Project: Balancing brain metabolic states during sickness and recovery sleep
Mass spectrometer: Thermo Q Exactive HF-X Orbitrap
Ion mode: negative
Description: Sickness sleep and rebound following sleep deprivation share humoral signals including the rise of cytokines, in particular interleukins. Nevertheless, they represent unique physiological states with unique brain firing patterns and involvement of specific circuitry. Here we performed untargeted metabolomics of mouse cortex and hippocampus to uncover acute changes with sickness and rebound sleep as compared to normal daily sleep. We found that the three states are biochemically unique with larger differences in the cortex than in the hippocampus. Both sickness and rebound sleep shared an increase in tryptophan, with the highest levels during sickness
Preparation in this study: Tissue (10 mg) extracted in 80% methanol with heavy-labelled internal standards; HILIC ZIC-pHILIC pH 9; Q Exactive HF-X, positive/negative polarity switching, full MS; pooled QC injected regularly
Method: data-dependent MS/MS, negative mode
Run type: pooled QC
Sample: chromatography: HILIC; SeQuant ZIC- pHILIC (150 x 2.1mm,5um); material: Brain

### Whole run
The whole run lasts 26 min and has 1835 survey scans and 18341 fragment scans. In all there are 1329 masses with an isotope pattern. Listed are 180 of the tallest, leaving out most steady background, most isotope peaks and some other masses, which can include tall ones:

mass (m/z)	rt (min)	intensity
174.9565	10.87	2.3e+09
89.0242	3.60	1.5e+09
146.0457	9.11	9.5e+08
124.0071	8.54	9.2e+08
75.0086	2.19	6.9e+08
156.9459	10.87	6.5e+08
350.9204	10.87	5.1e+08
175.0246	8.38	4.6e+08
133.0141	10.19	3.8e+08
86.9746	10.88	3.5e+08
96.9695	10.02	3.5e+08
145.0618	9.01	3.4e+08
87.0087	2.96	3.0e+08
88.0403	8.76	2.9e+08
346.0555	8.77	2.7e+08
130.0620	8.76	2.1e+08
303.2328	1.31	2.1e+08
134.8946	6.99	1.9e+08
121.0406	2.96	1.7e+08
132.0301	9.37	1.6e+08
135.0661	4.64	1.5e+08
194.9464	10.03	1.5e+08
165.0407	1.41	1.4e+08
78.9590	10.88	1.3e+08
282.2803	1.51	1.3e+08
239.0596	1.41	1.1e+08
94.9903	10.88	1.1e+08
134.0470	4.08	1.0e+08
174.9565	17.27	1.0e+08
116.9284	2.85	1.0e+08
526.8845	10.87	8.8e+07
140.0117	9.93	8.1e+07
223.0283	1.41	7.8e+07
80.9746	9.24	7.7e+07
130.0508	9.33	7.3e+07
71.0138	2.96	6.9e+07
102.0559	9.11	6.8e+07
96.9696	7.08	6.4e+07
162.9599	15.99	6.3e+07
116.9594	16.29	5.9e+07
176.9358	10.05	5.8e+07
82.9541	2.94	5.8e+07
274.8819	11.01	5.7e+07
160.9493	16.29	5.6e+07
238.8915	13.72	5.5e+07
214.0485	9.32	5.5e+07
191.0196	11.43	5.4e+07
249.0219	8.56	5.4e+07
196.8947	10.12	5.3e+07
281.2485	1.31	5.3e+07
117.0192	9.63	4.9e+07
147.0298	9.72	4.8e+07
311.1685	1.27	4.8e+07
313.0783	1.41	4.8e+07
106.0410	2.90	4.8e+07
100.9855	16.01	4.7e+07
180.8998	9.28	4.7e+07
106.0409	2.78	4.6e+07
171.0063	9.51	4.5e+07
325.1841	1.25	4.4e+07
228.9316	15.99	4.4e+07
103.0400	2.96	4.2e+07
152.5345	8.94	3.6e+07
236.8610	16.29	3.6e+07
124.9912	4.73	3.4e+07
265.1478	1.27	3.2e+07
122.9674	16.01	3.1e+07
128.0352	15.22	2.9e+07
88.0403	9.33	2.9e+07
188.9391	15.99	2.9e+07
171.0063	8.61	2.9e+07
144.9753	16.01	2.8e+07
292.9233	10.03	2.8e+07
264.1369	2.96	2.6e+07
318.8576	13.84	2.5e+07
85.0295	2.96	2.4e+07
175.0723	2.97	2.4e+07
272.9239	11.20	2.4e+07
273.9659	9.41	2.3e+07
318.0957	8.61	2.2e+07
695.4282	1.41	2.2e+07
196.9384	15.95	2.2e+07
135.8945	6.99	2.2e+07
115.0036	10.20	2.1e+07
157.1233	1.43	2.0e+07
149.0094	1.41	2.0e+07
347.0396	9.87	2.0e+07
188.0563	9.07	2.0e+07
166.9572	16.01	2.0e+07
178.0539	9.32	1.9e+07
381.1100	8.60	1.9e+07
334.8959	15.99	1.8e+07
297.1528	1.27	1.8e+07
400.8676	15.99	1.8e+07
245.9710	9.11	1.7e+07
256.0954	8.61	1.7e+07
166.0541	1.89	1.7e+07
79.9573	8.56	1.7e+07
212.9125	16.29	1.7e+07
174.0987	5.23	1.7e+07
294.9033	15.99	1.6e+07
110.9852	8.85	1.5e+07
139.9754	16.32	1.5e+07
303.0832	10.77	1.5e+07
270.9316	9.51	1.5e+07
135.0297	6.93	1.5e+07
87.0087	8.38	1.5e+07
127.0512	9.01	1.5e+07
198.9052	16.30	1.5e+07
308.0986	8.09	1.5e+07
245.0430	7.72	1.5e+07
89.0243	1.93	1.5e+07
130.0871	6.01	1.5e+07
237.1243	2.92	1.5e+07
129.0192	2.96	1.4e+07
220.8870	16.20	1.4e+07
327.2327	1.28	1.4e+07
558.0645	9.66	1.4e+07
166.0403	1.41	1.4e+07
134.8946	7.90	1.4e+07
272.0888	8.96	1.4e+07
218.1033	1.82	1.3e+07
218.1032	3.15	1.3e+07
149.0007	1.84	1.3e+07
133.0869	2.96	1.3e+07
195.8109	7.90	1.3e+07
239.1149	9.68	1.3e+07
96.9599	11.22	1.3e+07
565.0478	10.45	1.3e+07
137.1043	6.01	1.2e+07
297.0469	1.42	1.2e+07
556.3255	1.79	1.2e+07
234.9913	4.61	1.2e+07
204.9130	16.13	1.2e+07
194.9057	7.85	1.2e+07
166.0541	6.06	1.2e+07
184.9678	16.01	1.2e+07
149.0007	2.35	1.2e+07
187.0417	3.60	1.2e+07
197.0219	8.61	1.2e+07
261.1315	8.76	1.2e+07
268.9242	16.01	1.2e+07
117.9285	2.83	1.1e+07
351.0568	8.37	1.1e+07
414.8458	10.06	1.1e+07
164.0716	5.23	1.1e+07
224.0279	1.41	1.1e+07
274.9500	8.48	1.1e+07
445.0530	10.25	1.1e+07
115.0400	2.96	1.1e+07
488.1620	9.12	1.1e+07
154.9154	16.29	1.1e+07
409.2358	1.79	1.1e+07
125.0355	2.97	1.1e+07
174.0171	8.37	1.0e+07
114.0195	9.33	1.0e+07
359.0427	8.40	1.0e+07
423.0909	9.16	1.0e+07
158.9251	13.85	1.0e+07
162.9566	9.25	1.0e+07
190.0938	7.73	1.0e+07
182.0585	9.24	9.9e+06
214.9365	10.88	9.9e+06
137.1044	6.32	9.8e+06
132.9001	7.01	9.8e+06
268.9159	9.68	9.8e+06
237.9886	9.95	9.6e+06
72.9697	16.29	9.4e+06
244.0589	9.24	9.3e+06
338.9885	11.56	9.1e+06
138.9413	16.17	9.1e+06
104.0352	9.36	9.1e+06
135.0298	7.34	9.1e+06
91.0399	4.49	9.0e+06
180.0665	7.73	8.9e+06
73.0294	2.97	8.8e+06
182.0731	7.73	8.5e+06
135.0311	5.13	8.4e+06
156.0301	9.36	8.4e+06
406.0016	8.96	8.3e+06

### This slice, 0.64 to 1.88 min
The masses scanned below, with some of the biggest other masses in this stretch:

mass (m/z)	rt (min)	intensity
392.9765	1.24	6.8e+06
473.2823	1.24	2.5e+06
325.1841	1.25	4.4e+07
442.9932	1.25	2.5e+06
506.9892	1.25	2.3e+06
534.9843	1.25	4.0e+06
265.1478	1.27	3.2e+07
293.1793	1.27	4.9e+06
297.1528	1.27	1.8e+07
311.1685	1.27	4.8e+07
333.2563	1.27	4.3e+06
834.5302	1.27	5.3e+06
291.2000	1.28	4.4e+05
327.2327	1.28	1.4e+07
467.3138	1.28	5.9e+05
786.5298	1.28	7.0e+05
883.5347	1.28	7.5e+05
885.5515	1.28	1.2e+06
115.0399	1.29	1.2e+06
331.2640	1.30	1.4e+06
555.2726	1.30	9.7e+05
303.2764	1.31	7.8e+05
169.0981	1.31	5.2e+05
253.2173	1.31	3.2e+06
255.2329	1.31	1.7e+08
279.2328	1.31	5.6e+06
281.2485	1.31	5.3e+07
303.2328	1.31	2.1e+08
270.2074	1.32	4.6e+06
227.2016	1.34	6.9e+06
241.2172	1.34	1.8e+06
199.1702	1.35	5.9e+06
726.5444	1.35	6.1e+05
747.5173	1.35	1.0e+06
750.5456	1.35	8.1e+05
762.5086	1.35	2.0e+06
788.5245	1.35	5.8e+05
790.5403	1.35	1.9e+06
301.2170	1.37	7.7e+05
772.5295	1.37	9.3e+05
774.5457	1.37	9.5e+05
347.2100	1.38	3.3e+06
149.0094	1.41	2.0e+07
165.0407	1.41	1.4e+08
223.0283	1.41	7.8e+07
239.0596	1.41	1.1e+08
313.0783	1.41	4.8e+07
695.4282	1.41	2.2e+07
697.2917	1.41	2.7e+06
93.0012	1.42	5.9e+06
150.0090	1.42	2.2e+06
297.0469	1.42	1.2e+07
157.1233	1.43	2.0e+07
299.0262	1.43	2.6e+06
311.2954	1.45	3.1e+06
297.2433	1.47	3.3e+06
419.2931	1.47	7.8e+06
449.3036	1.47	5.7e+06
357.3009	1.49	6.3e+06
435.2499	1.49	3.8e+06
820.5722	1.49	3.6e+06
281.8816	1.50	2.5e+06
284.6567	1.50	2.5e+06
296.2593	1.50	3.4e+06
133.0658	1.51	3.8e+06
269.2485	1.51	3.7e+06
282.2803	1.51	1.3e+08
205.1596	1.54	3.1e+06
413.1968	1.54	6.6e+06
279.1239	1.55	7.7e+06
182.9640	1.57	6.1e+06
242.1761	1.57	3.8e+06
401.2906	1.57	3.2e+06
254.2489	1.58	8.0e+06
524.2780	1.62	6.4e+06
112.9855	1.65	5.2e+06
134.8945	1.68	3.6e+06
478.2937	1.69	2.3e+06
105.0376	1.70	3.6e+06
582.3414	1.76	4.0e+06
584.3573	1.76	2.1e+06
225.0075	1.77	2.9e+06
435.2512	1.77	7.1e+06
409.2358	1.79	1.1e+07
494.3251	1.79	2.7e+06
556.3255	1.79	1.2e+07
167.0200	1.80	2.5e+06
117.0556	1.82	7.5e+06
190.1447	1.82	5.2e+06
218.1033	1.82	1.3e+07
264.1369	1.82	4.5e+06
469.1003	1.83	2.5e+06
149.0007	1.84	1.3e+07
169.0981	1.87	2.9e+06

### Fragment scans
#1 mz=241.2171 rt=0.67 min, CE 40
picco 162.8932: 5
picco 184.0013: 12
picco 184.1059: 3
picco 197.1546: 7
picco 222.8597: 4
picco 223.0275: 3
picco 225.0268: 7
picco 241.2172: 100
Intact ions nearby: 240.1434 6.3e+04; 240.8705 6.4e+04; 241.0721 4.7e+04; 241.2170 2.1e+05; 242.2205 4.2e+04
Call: Ion C15H29O2-, likely [M-H]- of C15H30O2; structure open.

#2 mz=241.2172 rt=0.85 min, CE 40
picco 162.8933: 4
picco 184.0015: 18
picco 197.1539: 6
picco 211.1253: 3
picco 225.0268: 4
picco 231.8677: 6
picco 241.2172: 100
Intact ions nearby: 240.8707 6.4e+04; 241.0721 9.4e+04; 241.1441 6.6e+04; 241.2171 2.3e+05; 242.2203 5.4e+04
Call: Ion C15H29O2-, likely [M-H]- of C15H30O2; structure open. The spectrum may be mixed.

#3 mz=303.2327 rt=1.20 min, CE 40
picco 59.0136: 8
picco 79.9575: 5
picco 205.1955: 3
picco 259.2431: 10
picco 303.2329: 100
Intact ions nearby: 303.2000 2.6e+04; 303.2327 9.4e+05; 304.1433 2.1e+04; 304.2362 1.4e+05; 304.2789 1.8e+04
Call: Ion formula C20H31O2-; adduct and structure open. Estimated probability 1.00. Class: Fatty Acyls. May be an in-source fragment.
Peak assignments: 303.2329 = C20H31O2- precursor; 259.2431 = C19H31- (loss of CO2); 205.1955 = C15H25- (loss of C5H6O2); 59.0136 = C2H3O2-

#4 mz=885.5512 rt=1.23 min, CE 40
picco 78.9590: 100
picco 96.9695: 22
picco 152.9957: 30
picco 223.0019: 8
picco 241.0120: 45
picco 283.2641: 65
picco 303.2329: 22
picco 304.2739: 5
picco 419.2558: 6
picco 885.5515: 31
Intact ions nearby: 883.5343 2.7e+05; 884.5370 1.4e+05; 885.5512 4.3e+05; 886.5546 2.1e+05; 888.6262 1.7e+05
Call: phosphatidylinositol; PI 18:0_20:4; C47H83O13P; [M-H]-.
Peak assignments: 885.5515 = C47H82O13P- precursor; 419.2558 = C21H40O6P-; 303.2329 = C20H31O2-; 283.2641 = C18H35O2-; 241.0120 = C6H10O8P-; 223.0019 = C6H8O7P-; 152.9957 = C3H6O5P-; 96.9695 = H2O4P-; 78.9590 = O3P-

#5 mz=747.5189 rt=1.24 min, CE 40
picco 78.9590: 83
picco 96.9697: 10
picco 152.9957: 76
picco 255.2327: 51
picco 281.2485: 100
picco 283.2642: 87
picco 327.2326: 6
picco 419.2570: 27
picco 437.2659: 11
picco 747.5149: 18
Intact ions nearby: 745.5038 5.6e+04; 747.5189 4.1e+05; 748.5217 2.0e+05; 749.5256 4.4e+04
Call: Lipid: PG 16:0_18:1 (C40H77O10P, [M-H]-). Chain lengths come from the fragments; sn-positions and double-bond positions are open.
Peak assignments: 747.5149 = C40H76O10P- precursor; 437.2659 = C21H42O7P-; 419.2570 = C21H40O6P-; 327.2326 = C22H31O2-; 283.2642 = C18H35O2-; 281.2485 = C18H33O2-; 255.2327 = C16H31O2-; 152.9957 = C3H6O5P-; 96.9697 = H2O4P-; 78.9590 = O3P-

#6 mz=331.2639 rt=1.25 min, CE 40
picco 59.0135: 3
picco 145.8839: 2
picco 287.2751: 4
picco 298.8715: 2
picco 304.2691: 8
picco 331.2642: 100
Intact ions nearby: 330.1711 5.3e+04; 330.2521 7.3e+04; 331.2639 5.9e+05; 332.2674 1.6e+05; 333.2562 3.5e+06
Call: Tentative composition C22H35O2-.

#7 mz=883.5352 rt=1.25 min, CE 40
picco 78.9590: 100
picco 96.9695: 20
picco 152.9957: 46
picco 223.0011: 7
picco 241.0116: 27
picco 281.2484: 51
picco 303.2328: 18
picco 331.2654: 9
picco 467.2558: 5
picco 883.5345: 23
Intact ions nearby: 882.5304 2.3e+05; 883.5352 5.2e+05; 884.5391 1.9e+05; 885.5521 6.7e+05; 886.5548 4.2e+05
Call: [M-H]- of PI 18:1_20:4, C47H81O13P (rule-based lipid annotation).
Peak assignments: 883.5345 = C47H80O13P- precursor; 467.2558 = C25H40O6P-; 303.2328 = C20H31O2-; 281.2484 = C18H33O2-; 241.0116 = C6H10O8P-; 223.0011 = C6H8O7P-; 152.9957 = C3H6O5P-; 96.9695 = H2O4P-; 78.9590 = O3P-

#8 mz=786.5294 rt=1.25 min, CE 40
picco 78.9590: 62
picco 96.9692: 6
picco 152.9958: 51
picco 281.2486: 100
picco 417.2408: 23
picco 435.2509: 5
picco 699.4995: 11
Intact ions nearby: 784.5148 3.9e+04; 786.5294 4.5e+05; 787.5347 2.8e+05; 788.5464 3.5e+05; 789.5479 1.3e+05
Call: The fragments point to phosphatidylserine: PS 18:1_18:1, C42H78NO10P, [M-H]-.
Peak assignments: 435.2509 = C21H40O7P-; 417.2408 = C21H38O6P-; 281.2486 = C18H33O2-; 152.9958 = C3H6O5P-; 96.9692 = H2O4P-; 78.9590 = O3P-

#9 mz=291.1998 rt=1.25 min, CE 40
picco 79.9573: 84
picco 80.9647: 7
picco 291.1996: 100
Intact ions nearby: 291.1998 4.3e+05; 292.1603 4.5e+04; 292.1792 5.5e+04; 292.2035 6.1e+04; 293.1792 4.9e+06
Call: Ion C15H31O3S-, likely [M-H]- of C15H32O3S; structure open. Estimated probability 0.98. Class: Organic sulfonic acids and derivatives.
Chance of each structure for C15H32O3S [M-H]-: pentadecane-1-sulfonic acid, CCCCCCCCCCCCCCCS(=O)(=O)O (0.25); something else (0.75)
Peak assignments: 291.1996 = C15H31O3S- precursor; 80.9647 = HO3S-

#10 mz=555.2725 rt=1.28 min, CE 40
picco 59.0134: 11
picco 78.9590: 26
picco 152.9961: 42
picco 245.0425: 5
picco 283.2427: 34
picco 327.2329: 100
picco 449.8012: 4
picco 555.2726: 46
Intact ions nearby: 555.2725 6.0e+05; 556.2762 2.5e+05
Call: [M-H]- of LPG 22:6, C28H45O9P (rule-based lipid annotation). Double-bond position and branching are not determined.
Peak assignments: 555.2726 = C28H44O9P- precursor; 327.2329 = C22H31O2-; 283.2427 = C21H31-; 245.0425 = C6H14O8P-; 152.9961 = C3H6O5P-; 78.9590 = O3P-; 59.0134 = C2H3O2-

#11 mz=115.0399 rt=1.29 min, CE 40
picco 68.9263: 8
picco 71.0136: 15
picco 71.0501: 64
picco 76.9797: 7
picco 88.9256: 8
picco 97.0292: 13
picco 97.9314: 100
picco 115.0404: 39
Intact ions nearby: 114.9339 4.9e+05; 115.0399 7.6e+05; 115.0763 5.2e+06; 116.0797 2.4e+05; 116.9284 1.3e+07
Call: Ion C5H7O3-, likely [M-H]- of C5H8O3; structure open. The spectrum may be mixed.

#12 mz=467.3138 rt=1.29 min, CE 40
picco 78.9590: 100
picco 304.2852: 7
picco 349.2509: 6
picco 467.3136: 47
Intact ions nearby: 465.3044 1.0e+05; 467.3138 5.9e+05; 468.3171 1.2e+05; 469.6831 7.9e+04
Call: Ion C23H48O7P-, likely [M-H]- of C23H49O7P; structure open. Estimated probability 0.77. Class: Organic phosphoric acids and derivatives.
Chance of each structure for C23H49O7P [M-H]-: CCCCCCCCCCCCCCCCCCOP(=O)(O)OCC(CO)(CO)CO (in silico) (0.15); something else (0.85)
Peak assignments: 467.3136 = C23H48O7P- precursor; 349.2509 = C18H38O4P-; 78.9590 = O3P-

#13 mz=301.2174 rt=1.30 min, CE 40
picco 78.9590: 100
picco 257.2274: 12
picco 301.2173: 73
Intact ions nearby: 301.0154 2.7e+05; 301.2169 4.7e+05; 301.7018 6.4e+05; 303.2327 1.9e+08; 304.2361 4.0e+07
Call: Tentative composition C20H29O2-. Some main peaks are unassigned, so the spectrum may be mixed. The spectrum may be mixed.

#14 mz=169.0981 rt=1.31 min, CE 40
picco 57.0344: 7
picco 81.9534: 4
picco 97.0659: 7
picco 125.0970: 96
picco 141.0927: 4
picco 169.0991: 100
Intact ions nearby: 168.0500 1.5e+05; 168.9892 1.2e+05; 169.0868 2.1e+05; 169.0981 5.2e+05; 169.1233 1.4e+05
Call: Ion formula C8H13N2O2-; adduct and structure open. The spectrum may be mixed.

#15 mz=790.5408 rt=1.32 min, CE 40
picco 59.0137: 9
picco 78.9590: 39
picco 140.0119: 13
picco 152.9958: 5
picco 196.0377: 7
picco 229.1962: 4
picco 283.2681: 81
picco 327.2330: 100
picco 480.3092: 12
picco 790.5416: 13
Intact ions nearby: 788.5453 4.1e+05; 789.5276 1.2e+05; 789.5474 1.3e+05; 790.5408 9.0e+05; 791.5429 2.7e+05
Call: Ion C45H77NO8P-, likely [M-H]- of C45H78NO8P; structure open. Estimated probability 0.98.
Peak assignments: 790.5416 = C45H77NO8P- precursor; 480.3092 = C23H47NO7P-; 327.2330 = C22H31O2-; 229.1962 = C17H25-; 196.0377 = C5H11NO5P-; 152.9958 = C3H6O5P-; 140.0119 = C2H7NO4P-; 78.9590 = O3P-; 59.0137 = C2H3O2-

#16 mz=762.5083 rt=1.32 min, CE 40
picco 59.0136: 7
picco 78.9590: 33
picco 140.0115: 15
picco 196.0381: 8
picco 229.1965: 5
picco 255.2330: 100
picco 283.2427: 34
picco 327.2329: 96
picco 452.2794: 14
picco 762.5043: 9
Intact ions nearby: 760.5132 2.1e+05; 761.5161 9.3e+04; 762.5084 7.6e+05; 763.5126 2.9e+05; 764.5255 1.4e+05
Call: Fragments are those of a phosphatidylethanolamine. Mass fits PE 16:0_22:6, C43H74NO8P, as [M-H]-.
Peak assignments: 762.5043 = C43H73NO8P- precursor; 452.2794 = C28H38NO4-; 327.2329 = C22H31O2-; 283.2427 = C21H31-; 255.2330 = C16H31O2-; 229.1965 = C17H25-; 196.0381 = C5H11NO5P-; 140.0115 = C2H7NO4P-; 78.9590 = O3P-; 59.0136 = C2H3O2-

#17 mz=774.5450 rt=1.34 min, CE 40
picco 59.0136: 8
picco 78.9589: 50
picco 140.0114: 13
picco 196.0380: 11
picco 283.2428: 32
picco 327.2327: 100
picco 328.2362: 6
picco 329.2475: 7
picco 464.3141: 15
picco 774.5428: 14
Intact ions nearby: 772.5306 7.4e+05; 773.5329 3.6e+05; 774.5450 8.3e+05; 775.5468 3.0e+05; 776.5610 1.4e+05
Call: A weak lead: PE O-40:7, C45H78NO7P, [M-H]-. Estimated probability 0.57.
Peak assignments: 774.5428 = C45H77NO7P- precursor; 464.3141 = C23H47NO6P-; 329.2475 = C22H33O2-; 327.2327 = C22H31O2-; 283.2428 = C21H31-; 196.0380 = C5H11NO5P-; 140.0114 = C2H7NO4P-; 78.9589 = O3P-; 59.0136 = C2H3O2-

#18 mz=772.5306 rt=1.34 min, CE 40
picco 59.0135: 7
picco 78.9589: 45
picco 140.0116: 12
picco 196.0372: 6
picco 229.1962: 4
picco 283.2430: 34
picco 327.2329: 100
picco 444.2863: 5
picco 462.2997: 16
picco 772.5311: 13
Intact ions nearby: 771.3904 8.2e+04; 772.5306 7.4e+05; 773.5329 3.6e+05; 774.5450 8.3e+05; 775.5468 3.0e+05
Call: Ion C45H75NO7P-, likely [M-H]- of C45H76NO7P; structure open. Estimated probability 1.00. Class: Glycerophospholipids.
Peak assignments: 772.5311 = C45H75NO7P- precursor; 327.2329 = C22H31O2-; 283.2430 = C21H31-; 229.1962 = C17H25-; 196.0372 = C5H11NO5P-; 140.0116 = C2H7NO4P-; 78.9589 = O3P-; 59.0135 = C2H3O2-

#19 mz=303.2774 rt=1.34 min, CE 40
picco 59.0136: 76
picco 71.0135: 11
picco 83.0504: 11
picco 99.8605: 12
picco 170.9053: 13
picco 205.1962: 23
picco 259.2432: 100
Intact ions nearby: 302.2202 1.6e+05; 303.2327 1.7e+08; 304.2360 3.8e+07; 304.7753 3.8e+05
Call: Low-mass fragments fit 83.0504 C5H7O-, 71.0135 C3H3O2-, 59.0136 C2H3O2-. No formula scored well. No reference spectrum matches. The spectrum may be mixed.

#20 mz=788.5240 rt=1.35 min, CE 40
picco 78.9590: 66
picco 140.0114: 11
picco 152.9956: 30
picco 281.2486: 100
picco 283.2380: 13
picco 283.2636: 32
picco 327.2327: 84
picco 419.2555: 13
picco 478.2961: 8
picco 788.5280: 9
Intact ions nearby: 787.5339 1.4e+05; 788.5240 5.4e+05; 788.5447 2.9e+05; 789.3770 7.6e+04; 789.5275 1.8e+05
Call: Level 3: PE 18:1_22:6 | C45H76NO8P | [M-H]-.
Peak assignments: 788.5280 = C45H75NO8P- precursor; 478.2961 = C30H40NO4-; 419.2555 = C21H40O6P-; 327.2327 = C22H31O2-; 283.2636 = C18H35O2-; 281.2486 = C18H33O2-; 152.9956 = C3H6O5P-; 140.0114 = C2H7NO4P-; 78.9590 = O3P-

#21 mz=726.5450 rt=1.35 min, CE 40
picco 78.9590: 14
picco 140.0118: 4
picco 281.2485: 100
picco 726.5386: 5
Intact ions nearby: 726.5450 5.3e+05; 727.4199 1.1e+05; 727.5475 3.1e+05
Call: Lipid PE O-36:3 (C41H78NO7P, [M-H]-); chains and positions are not fixed. Estimated probability 0.96.
Peak assignments: 726.5386 = C41H77NO7P- precursor; 281.2485 = C18H33O2-; 140.0118 = C2H7NO4P-; 78.9590 = O3P-

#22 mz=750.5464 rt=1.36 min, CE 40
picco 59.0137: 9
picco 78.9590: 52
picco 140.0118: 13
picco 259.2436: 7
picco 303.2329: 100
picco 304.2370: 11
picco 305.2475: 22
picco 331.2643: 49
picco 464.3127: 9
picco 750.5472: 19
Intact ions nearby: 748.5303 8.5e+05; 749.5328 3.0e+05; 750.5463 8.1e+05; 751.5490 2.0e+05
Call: Ion C43H77NO7P-, likely [M-H]- of C43H78NO7P; structure open. Estimated probability 0.93. Class: Glycerophospholipids.
Peak assignments: 750.5472 = C43H77NO7P- precursor; 331.2643 = C22H35O2-; 305.2475 = C20H33O2-; 303.2329 = C20H31O2-; 259.2436 = C19H31-; 140.0118 = C2H7NO4P-; 78.9590 = O3P-; 59.0137 = C2H3O2-

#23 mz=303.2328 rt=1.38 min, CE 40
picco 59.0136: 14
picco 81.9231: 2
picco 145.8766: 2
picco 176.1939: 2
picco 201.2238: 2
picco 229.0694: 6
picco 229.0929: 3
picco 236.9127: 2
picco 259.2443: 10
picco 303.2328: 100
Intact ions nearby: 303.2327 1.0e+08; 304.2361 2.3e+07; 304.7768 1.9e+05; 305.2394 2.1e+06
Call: Tentative composition C20H31O2-. May be an in-source fragment.

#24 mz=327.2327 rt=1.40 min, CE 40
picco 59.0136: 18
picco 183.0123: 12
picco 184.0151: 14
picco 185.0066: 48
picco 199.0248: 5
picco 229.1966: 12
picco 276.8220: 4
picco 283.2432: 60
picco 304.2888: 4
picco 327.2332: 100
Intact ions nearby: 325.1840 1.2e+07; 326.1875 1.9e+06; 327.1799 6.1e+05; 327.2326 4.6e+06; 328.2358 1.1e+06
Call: Ion formula C22H31O2-; adduct and structure open. Estimated probability 1.00. Class: Fatty Acyls. May be an in-source fragment.
Peak assignments: 327.2332 = C22H31O2- precursor; 283.2432 = C21H31- (loss of CO2); 229.1966 = C17H25- (loss of C5H6O2); 59.0136 = C2H3O2-

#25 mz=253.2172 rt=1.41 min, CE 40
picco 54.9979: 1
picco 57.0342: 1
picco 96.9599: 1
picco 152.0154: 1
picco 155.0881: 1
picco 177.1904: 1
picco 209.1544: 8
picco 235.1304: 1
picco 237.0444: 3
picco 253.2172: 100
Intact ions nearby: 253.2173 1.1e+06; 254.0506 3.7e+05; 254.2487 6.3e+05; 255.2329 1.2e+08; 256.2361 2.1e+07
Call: Ion formula C16H29O2-; adduct and structure open. May be an in-source fragment. Estimated probability 0.99.
Peak assignments: 253.2172 = C16H29O2- precursor; 209.1544 = C13H21O2- (loss of C3H8); 57.0342 = C3H5O-

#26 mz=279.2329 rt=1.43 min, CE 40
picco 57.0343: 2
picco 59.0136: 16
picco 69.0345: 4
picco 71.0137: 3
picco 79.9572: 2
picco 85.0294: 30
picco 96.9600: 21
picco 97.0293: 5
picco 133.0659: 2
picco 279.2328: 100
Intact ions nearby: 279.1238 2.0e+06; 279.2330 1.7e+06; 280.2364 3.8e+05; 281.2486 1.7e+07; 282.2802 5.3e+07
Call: Ion C18H31O2-, likely [M-H]- of C18H32O2; structure open. Estimated probability 0.94. Class: Fatty Acyls.
Peak assignments: 279.2328 = C18H31O2- precursor; 133.0659 = C9H9O-; 97.0293 = C5H5O2-; 85.0294 = C4H5O2-; 71.0137 = C3H3O2-; 69.0345 = C4H5O-; 59.0136 = C2H3O2-; 57.0343 = C3H5O-

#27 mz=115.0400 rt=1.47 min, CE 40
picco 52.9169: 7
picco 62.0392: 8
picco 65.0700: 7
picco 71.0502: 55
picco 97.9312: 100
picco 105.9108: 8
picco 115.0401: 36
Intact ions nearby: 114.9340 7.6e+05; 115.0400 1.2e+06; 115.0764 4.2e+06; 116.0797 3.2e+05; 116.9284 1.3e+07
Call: Ion C5H7O3-, likely [M-H]- of C5H8O3; structure open. The spectrum may be mixed.

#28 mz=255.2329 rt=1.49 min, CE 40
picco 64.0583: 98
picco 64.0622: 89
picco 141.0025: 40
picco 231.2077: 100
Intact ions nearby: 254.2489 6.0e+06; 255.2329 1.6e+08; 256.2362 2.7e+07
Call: Ion formula C16H31O2-; adduct and structure open. May be an in-source fragment. Some main peaks are unassigned, so the spectrum may be mixed.

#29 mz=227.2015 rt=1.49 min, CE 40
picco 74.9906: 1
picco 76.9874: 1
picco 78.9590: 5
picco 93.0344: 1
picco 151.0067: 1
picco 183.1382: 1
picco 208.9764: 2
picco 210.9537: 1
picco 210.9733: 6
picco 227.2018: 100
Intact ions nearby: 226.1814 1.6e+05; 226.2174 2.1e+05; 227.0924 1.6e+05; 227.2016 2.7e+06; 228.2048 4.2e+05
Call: Tentative composition C14H27O2-. This scan alone may not settle the call.

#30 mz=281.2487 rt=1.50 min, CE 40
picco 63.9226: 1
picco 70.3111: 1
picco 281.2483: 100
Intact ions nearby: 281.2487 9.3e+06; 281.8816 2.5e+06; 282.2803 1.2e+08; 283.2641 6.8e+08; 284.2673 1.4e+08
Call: Ion formula C18H33O2-; adduct and structure open. This scan alone may not settle the call.

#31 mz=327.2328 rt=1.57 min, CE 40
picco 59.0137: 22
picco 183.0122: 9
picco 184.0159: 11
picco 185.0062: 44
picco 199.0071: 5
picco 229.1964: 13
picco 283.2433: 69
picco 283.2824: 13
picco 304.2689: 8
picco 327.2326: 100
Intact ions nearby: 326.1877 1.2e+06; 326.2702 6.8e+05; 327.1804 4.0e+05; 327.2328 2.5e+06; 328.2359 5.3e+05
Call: Ion formula C22H31O2-; adduct and structure open. Estimated probability 1.00. Class: Fatty Acyls. May be an in-source fragment.
Peak assignments: 327.2326 = C22H31O2- precursor; 283.2433 = C21H31- (loss of CO2); 229.1964 = C17H25- (loss of C5H6O2); 59.0137 = C2H3O2-

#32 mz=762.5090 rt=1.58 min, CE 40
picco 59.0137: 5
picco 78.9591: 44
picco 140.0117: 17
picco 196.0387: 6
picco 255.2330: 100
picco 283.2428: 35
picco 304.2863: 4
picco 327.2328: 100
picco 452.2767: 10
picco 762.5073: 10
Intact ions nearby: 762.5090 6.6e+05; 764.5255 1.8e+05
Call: The fragments point to phosphatidylethanolamine: PE 16:0_22:6, C43H74NO8P, [M-H]-.
Peak assignments: 762.5073 = C43H73NO8P- precursor; 452.2767 = C21H43NO7P-; 327.2328 = C22H31O2-; 304.2863 = C17H38NO3-; 283.2428 = C21H31-; 255.2330 = C16H31O2-; 196.0387 = C5H11NO5P-; 140.0117 = C2H7NO4P-; 78.9591 = O3P-; 59.0137 = C2H3O2-

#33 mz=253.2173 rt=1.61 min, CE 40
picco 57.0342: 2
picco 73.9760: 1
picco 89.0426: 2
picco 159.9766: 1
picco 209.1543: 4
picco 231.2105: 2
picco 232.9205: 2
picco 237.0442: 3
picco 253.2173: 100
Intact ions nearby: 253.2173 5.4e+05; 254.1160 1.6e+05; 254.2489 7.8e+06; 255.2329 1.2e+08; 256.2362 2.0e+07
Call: Ion formula C16H29O2-; adduct and structure open. May be an in-source fragment.

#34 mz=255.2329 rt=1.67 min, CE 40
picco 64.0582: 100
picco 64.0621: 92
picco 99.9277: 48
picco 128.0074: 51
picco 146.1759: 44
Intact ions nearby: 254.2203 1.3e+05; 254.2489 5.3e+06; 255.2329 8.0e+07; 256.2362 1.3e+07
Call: Ion formula C16H31O2-; adduct and structure open. May be an in-source fragment. Some main peaks are unassigned, so the spectrum may be mixed.

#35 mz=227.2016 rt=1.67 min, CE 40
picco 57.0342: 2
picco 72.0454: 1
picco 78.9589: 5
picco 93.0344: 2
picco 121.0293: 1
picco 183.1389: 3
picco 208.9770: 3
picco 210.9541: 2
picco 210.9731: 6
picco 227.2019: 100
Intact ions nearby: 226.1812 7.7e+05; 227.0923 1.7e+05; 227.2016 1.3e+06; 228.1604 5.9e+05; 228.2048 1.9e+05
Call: Ion formula C14H27O2-; adduct and structure open. This scan alone may not settle the call.

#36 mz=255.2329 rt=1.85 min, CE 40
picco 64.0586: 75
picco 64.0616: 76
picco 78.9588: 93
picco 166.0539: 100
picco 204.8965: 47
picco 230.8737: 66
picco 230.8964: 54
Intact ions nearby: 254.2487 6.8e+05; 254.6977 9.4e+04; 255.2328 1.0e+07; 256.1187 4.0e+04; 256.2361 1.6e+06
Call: Tentative composition C16H31O2-. Some main peaks are unassigned, so the spectrum may be mixed.

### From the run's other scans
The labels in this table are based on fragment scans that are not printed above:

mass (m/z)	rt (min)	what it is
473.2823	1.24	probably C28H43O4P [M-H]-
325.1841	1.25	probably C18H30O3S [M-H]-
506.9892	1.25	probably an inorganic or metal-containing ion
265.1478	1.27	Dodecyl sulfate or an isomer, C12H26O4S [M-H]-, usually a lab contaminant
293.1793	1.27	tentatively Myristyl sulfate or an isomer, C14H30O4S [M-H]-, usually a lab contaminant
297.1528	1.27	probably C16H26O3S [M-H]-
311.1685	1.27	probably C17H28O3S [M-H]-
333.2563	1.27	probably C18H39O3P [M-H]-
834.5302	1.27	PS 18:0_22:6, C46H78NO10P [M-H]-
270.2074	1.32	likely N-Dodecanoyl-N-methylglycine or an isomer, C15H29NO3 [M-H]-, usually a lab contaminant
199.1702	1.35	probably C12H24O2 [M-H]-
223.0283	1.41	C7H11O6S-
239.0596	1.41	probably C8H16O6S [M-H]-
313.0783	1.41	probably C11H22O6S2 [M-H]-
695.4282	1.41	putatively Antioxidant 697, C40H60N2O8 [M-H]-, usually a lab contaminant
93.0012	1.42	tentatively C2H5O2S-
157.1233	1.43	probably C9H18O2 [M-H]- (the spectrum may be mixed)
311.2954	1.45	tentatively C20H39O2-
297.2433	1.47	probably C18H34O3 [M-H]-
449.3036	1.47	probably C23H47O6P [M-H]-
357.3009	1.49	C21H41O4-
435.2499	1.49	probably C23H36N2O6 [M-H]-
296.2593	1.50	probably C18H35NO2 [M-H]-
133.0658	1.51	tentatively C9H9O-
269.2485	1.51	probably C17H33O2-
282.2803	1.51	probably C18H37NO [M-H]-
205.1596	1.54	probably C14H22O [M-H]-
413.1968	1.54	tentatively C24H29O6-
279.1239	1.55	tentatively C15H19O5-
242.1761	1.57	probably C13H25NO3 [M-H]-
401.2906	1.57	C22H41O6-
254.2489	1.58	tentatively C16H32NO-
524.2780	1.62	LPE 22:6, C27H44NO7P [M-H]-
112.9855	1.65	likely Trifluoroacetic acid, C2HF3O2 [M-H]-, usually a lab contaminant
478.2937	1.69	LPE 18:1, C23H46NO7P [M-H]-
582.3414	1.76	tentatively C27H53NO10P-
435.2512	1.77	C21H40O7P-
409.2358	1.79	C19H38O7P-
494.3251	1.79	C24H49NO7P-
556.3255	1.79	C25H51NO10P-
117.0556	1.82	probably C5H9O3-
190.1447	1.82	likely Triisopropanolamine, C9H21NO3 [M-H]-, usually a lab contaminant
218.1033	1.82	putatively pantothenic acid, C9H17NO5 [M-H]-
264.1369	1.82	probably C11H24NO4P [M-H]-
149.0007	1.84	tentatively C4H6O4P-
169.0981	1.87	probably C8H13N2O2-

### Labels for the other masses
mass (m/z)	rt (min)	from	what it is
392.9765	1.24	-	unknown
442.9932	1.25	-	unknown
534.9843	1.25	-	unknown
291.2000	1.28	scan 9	probably C15H32O3S [M-H]-
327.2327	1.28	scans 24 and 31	C22H31O2-
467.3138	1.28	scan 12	probably C23H49O7P [M-H]-
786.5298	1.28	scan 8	PS 18:1_18:1, C42H78NO10P [M-H]-
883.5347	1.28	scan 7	PI 18:1_20:4, C47H81O13P [M-H]-
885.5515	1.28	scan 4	PI 18:0_20:4, C47H83O13P [M-H]-
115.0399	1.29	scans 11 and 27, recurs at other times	probably C5H8O3 [M-H]- (the spectrum may be mixed) (perhaps background, or a peak's tail)
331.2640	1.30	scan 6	tentatively C22H35O2-
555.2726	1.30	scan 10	LPG 22:6, C28H45O9P [M-H]-
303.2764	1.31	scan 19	unknown
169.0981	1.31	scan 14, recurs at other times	probably C8H13N2O2- (the spectrum may be mixed) (perhaps background, or a peak's tail)
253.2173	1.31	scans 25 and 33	C16H29O2-
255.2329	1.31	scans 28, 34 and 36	probably C16H31O2- (the spectrum may be mixed)
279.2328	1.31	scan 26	probably C18H32O2 [M-H]-
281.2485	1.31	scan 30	probably C18H33O2-
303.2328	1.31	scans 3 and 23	C20H31O2-
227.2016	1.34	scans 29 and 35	tentatively C14H27O2-
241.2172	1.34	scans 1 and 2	probably C15H30O2 [M-H]-
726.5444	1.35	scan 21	PE O-36:3, C41H78NO7P [M-H]-
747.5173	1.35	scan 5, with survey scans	probably an isotope peak of 746.5139, and not the ion that its scan alone suggests
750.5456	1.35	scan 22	probably C43H78NO7P [M-H]-
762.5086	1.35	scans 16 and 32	PE 16:0_22:6, C43H74NO8P [M-H]-
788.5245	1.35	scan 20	PE 18:1_22:6, C45H76NO8P [M-H]-
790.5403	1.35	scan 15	probably C45H78NO8P [M-H]-
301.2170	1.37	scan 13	tentatively C20H29O2- (the spectrum may be mixed)
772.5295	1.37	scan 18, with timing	probably C45H76NO7P [M-H]-, though it may just be [M+Na-2H]- of the molecule that gives 750.5456 (C43H78NO7P)
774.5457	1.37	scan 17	tentatively PE O-40:7, C45H78NO7P [M-H]-
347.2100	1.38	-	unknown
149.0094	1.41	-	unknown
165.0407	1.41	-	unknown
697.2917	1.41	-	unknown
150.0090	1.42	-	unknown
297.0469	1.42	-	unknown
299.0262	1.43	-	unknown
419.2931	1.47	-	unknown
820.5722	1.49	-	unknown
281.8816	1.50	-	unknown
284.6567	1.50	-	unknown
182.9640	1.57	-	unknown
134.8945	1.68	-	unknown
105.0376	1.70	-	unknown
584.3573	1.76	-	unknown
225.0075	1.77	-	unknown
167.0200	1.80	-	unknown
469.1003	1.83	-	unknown